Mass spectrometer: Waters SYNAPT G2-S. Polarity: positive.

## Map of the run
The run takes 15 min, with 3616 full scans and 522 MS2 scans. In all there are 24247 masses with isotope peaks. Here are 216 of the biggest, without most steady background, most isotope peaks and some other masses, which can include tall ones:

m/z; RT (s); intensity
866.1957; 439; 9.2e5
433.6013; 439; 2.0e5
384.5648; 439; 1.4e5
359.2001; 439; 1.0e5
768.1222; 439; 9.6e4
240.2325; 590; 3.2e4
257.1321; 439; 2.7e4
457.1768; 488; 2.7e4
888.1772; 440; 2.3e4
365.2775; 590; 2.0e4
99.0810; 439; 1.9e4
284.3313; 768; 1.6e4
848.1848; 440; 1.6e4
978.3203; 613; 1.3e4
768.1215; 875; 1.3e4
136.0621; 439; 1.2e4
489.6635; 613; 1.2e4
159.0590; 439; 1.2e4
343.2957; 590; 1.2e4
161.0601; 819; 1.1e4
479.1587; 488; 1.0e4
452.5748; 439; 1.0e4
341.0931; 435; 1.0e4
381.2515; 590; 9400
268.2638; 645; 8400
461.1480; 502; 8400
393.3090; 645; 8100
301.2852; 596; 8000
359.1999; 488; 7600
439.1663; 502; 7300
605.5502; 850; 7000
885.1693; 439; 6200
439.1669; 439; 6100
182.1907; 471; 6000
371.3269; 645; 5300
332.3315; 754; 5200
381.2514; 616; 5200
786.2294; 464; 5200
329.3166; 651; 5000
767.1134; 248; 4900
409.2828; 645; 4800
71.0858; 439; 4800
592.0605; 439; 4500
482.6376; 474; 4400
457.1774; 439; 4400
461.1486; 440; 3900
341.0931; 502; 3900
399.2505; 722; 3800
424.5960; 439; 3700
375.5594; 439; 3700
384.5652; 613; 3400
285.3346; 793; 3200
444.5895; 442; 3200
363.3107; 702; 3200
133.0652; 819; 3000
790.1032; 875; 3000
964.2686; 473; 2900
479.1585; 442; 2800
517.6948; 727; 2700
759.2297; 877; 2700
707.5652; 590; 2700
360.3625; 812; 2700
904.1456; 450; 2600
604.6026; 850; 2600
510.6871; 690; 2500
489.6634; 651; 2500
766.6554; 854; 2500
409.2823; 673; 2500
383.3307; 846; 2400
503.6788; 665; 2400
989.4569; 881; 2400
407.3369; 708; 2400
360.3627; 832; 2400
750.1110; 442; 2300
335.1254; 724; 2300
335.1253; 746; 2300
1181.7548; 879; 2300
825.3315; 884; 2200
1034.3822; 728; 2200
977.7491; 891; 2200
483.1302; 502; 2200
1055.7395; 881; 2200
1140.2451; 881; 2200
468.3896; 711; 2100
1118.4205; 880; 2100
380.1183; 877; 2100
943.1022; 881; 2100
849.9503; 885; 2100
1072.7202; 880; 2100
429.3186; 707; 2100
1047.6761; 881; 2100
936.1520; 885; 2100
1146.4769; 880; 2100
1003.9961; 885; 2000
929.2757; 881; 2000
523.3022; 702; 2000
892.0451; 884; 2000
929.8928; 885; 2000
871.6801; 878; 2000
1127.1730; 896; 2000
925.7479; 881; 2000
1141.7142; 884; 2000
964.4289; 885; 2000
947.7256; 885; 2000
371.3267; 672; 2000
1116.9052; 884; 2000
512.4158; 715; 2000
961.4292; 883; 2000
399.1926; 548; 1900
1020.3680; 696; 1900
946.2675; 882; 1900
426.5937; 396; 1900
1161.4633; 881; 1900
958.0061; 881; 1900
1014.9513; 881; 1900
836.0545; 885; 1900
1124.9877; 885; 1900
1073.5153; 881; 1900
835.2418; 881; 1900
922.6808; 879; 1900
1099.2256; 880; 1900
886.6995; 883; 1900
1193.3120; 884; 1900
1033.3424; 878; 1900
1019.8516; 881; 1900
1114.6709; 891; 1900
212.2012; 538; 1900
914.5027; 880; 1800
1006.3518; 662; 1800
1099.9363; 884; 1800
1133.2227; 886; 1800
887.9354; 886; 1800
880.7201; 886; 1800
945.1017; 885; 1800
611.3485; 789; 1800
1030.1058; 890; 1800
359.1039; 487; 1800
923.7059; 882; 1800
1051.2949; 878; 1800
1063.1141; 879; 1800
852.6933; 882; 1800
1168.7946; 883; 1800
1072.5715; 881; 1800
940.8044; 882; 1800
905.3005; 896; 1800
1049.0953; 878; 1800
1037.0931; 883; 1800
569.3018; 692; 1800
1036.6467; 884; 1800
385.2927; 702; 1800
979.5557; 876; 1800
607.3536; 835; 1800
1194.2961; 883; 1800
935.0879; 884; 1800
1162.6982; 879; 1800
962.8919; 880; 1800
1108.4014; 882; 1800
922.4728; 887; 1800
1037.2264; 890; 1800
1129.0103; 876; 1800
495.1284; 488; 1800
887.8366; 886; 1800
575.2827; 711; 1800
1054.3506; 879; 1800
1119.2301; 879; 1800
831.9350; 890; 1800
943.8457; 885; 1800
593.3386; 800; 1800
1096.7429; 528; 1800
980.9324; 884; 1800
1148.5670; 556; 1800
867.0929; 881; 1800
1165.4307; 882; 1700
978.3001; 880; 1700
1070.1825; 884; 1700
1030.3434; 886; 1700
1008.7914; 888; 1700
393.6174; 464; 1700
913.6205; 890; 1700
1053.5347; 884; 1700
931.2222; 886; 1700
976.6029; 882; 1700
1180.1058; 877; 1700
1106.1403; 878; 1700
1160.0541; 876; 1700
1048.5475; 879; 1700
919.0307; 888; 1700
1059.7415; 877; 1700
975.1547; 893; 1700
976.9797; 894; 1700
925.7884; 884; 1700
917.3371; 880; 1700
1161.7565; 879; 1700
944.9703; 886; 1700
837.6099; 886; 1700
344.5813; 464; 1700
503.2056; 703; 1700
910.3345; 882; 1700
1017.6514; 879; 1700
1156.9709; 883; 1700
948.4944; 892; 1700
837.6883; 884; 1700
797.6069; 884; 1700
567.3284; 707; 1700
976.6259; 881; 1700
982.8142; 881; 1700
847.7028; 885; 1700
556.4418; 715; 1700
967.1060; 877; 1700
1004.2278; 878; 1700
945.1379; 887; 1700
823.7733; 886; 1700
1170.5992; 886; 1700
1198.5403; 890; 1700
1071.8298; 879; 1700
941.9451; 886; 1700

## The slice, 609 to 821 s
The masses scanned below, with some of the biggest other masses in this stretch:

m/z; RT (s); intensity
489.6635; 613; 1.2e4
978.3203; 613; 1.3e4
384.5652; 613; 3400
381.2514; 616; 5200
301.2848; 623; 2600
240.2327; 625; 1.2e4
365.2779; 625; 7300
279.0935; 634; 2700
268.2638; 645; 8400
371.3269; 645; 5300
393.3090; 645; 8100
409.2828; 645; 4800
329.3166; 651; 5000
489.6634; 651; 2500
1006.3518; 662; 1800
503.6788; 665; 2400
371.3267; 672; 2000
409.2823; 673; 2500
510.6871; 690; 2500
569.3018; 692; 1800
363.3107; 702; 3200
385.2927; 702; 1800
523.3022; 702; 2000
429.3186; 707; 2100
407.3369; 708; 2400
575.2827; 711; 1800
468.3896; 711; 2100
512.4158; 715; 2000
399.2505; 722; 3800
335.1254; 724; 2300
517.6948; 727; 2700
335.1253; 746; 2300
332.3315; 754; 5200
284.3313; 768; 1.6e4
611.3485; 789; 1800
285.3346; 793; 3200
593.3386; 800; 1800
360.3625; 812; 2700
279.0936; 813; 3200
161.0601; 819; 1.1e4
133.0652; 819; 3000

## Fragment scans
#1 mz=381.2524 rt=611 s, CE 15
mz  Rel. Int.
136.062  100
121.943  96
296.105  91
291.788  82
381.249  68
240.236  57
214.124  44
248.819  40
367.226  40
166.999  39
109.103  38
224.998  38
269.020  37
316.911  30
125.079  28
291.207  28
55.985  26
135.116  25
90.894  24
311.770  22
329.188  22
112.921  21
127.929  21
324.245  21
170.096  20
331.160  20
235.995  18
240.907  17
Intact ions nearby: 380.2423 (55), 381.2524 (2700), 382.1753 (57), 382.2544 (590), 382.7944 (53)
Ion formula probably C19H38KN2O3+. This ion alone may not settle the call. Much of the strong signal is not assigned to this ion.

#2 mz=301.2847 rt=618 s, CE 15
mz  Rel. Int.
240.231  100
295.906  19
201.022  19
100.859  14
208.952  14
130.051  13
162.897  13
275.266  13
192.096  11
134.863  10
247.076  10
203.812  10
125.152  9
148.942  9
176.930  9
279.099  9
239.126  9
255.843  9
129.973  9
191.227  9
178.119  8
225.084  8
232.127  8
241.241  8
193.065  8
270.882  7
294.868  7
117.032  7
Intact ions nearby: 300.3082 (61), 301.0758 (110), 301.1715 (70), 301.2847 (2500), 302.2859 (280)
Ion formula probably C17H37N2O2+.
Peaks: m/z 275.266 C15H35N2O2+; m/z 240.231 C15H30NO+
Structure candidates for C17H36N2O2 [M+H]+, most likely first: 38% lauramidopropyl dimethylamine oxide, CCCCCCCCCCCC(=O)NCCC[N+](C)(C)[O-]; 62% something else

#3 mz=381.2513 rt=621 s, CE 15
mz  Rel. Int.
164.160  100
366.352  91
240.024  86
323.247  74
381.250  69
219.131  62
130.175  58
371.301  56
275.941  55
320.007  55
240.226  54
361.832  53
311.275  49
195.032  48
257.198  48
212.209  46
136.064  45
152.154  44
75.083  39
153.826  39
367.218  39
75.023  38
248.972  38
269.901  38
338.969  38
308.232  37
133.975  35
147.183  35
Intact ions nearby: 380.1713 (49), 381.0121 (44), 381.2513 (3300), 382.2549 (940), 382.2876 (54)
Composition C19H38KN2O3+; not identified further. This ion alone may not settle the call. Much of the strong signal is not assigned to this ion.

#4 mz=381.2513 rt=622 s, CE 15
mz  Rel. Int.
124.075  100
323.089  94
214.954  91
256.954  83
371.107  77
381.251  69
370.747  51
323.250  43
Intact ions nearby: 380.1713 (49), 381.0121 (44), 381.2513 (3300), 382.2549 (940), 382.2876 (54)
Composition C19H38KN2O3+; not identified further. This ion alone may not settle the call. Much of the strong signal is not assigned to this ion.

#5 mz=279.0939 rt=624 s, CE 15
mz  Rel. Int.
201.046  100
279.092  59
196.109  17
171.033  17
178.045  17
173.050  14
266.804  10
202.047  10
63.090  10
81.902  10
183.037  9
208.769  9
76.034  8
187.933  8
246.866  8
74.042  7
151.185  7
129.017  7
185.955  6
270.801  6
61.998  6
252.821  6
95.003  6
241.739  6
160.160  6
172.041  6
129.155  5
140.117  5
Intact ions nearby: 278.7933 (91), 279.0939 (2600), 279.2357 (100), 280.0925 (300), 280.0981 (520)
Tentatively Triphenylphosphine oxide, O=P(c1ccccc1)(c1ccccc1)c1ccccc1 (C18H15OP, [M+H]+). Likely class: Benzene and substituted derivatives.
Peaks: m/z 279.092 C18H16OP+ precursor; m/z 201.046 C12H10OP+
Structure candidates for C18H15OP [M+H]+, most likely first: 58% Triphenylphosphine oxide, O=P(c1ccccc1)(c1ccccc1)c1ccccc1; 42% something else

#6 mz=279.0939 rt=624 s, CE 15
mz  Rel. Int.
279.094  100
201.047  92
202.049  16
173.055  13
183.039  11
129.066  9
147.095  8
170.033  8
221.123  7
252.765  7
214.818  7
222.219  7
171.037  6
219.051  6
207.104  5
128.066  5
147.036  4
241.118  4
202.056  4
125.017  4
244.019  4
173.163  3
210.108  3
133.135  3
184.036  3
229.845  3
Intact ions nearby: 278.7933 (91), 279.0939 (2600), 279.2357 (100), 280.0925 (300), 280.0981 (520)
Triphenylphosphine oxide, O=P(c1ccccc1)(c1ccccc1)c1ccccc1; C18H15OP, [M+H]+. No standard was run. Likely class: Benzene and substituted derivatives. A better scan would help confirm this.
Peaks: m/z 279.094 C18H16OP+ precursor; m/z 201.047 C12H10OP+
Structure candidates for C18H15OP [M+H]+, most likely first: 93% Triphenylphosphine oxide, O=P(c1ccccc1)(c1ccccc1)c1ccccc1; 7% something else

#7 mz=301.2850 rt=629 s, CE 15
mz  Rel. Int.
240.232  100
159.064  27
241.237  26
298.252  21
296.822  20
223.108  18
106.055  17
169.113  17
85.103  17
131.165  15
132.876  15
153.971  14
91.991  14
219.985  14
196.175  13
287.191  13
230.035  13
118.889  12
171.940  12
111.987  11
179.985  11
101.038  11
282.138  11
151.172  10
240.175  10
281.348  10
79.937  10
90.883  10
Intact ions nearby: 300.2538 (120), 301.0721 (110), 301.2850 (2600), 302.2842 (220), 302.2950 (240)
Ion formula probably C17H37N2O2+. Much of the strong signal is not assigned to this ion.

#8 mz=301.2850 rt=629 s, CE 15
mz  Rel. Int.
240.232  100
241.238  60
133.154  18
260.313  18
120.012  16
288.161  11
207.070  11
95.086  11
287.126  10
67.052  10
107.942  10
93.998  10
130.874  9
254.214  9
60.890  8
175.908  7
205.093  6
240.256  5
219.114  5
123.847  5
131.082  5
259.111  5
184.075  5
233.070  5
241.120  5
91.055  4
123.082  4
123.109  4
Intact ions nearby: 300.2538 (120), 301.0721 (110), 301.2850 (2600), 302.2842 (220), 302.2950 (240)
Ion formula probably C17H37N2O2+.
Peaks: m/z 240.232 C15H30NO+; m/z 131.082 C5H11N2O2+; m/z 95.086 C7H11+; m/z 91.055 C7H7+; m/z 67.052 C5H7+
Structure candidates, most likely first: 38% lauramidopropyl dimethylamine oxide, CCCCCCCCCCCC(=O)NCCC[N+](C)(C)[O-] as [M+H]+; 6% 3-(dodecanoylamino)propyl-hydroxy-dimethylazanium, CCCCCCCCCCCC(=O)NCCC[N+](C)(C)O as [M]+; 3% N-[3-(2-hydroxyethylamino)propyl]dodecanamide, CCCCCCCCCCCC(=O)NCCCNCCO as [M+H]+; 53% something else

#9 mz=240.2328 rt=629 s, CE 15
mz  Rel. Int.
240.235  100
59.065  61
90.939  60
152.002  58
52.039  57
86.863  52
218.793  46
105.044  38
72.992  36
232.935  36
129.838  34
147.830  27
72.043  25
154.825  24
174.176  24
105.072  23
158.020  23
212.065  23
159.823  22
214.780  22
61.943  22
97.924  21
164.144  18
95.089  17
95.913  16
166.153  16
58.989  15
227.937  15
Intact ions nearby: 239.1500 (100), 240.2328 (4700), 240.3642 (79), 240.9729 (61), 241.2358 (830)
Unassigned.

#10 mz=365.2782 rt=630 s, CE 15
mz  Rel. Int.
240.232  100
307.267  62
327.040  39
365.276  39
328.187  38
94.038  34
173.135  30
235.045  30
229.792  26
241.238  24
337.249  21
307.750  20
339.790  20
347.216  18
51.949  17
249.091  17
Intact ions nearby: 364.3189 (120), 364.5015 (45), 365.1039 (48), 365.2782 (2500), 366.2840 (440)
Ion formula probably C19H38N2NaO3+. A better scan would help confirm this. Much of the strong signal is not assigned to this ion.

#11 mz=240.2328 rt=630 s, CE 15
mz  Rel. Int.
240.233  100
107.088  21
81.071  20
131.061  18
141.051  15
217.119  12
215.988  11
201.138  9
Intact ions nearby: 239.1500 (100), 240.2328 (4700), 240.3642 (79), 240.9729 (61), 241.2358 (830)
Ion formula probably C15H30NO+. A better scan would help confirm this.

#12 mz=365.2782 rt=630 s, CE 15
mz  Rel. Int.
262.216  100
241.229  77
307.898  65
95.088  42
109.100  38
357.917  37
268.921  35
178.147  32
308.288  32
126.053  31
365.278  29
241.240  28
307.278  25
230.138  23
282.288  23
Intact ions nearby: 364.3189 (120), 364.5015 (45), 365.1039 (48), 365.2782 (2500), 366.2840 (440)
[M+Na]+ of C19H38N2O3: Lauramidopropyl betaine, CCCCCCCCCCCC(=O)NCCC[N+](C)(C)CC(=O)[O-], or an isomer much like it. A better scan would help confirm this.
Peaks: m/z 365.278 C19H38N2NaO3+ precursor; m/z 262.216 C17H28NO+; m/z 241.229 C14H29N2O+; m/z 109.100 C8H13+

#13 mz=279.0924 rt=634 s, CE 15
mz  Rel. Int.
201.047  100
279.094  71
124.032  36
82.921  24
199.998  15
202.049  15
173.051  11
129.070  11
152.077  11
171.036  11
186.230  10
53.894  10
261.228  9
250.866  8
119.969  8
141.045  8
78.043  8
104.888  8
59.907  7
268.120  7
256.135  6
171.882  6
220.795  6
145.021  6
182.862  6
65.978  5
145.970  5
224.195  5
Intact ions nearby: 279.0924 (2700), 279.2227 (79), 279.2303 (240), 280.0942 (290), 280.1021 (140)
Tentatively Triphenylphosphine oxide, O=P(c1ccccc1)(c1ccccc1)c1ccccc1 (C18H15OP, [M+H]+).

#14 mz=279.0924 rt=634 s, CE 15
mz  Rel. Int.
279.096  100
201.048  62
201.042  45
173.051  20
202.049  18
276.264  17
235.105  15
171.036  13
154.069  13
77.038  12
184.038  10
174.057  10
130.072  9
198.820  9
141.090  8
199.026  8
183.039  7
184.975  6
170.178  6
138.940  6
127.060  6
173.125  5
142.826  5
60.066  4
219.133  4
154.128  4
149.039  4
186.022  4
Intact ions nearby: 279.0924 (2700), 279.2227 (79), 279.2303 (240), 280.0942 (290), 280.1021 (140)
Tentatively Triphenylphosphine oxide, O=P(c1ccccc1)(c1ccccc1)c1ccccc1 (C18H15OP, [M+H]+).

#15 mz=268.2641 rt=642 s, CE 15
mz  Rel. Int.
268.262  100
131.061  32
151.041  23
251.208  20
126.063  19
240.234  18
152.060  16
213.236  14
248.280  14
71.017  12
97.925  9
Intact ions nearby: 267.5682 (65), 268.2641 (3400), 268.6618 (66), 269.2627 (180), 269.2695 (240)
Ion formula probably C17H34NO+. A better scan would help confirm this. Much of the strong signal is not assigned to this ion.

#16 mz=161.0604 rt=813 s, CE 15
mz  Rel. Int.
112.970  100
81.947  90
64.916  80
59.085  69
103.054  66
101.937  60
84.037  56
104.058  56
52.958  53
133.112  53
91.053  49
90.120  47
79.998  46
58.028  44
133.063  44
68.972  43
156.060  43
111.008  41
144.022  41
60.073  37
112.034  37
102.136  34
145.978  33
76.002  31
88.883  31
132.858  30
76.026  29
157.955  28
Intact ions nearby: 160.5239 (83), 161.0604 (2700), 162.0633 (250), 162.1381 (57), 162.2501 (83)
Composition C10H9O2+; not identified further. A better scan would help confirm this. Much of the strong signal is not assigned to this ion.

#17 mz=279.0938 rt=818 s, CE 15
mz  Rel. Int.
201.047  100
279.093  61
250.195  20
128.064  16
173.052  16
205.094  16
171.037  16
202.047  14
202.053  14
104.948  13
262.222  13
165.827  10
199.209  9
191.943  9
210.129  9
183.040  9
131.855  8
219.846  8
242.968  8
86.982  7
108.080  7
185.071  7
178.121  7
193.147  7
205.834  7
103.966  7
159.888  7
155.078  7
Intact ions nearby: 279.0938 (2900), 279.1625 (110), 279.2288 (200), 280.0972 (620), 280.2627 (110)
Tentatively Triphenylphosphine oxide, O=P(c1ccccc1)(c1ccccc1)c1ccccc1 (C18H15OP, [M+H]+).

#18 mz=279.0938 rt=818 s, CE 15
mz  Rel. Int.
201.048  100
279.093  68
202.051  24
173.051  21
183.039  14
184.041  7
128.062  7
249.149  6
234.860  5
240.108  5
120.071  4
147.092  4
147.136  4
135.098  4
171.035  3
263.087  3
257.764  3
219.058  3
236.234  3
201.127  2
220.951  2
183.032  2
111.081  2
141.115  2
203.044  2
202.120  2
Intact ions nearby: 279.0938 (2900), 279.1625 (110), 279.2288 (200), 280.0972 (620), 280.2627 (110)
Triphenylphosphine oxide, O=P(c1ccccc1)(c1ccccc1)c1ccccc1; C18H15OP, [M+H]+. No standard was run. Likely class: Benzene and substituted derivatives. A better scan would help confirm this.
Peaks: m/z 279.093 C18H16OP+ precursor; m/z 201.048 C12H10OP+
Structure candidates for C18H15OP [M+H]+, most likely first: 93% Triphenylphosphine oxide, O=P(c1ccccc1)(c1ccccc1)c1ccccc1; 7% something else

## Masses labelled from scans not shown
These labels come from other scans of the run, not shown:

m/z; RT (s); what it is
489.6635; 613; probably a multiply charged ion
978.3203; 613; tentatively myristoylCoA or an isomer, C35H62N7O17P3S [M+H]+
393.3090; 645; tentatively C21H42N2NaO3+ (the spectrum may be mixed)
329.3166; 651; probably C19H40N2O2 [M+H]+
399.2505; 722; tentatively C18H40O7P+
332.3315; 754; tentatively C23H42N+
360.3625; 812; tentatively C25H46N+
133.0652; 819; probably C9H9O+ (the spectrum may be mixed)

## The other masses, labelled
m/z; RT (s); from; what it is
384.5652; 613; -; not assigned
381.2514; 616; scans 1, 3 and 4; tentatively C19H38KN2O3+ (the spectrum may be mixed)
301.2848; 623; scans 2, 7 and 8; tentatively C17H37N2O2+
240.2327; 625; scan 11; tentatively C15H30NO+
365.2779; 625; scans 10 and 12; likely Lauramidopropyl betaine or an isomer, C19H38N2O3 [M+Na]+, usually a lab contaminant
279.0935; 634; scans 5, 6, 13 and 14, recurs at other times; likely Triphenylphosphine oxide, C18H15OP [M+H]+, usually a lab contaminant (perhaps background, or a peak's tail)
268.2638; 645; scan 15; tentatively C17H34NO+ (the spectrum may be mixed)
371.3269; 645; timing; probably [M+H]+ of the molecule that gives 393.3090 (tentatively C21H42N2O3)
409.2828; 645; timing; probably [M+K]+ of the molecule that gives 393.3090 (tentatively C21H42N2O3)
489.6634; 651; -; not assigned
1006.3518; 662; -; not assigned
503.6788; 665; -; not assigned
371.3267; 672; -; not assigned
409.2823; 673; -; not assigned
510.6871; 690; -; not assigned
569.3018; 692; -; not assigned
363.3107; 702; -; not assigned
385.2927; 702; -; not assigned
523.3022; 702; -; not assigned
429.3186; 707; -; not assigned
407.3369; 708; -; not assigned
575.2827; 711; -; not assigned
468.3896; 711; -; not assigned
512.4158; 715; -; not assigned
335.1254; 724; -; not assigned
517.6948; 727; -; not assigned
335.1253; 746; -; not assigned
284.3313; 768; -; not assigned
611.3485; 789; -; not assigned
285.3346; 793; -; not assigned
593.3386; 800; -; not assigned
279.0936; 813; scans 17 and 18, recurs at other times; likely Triphenylphosphine oxide, C18H15OP [M+H]+, usually a lab contaminant (perhaps background, or a peak's tail)
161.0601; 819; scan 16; probably C10H9O2+ (the spectrum may be mixed)

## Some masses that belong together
- At 645 s, 3 masses probably come from one molecule, C21H42N2O3: 393.3090 [M+Na]+, 371.3269 [M+H]+ and 409.2828 [M+K]+.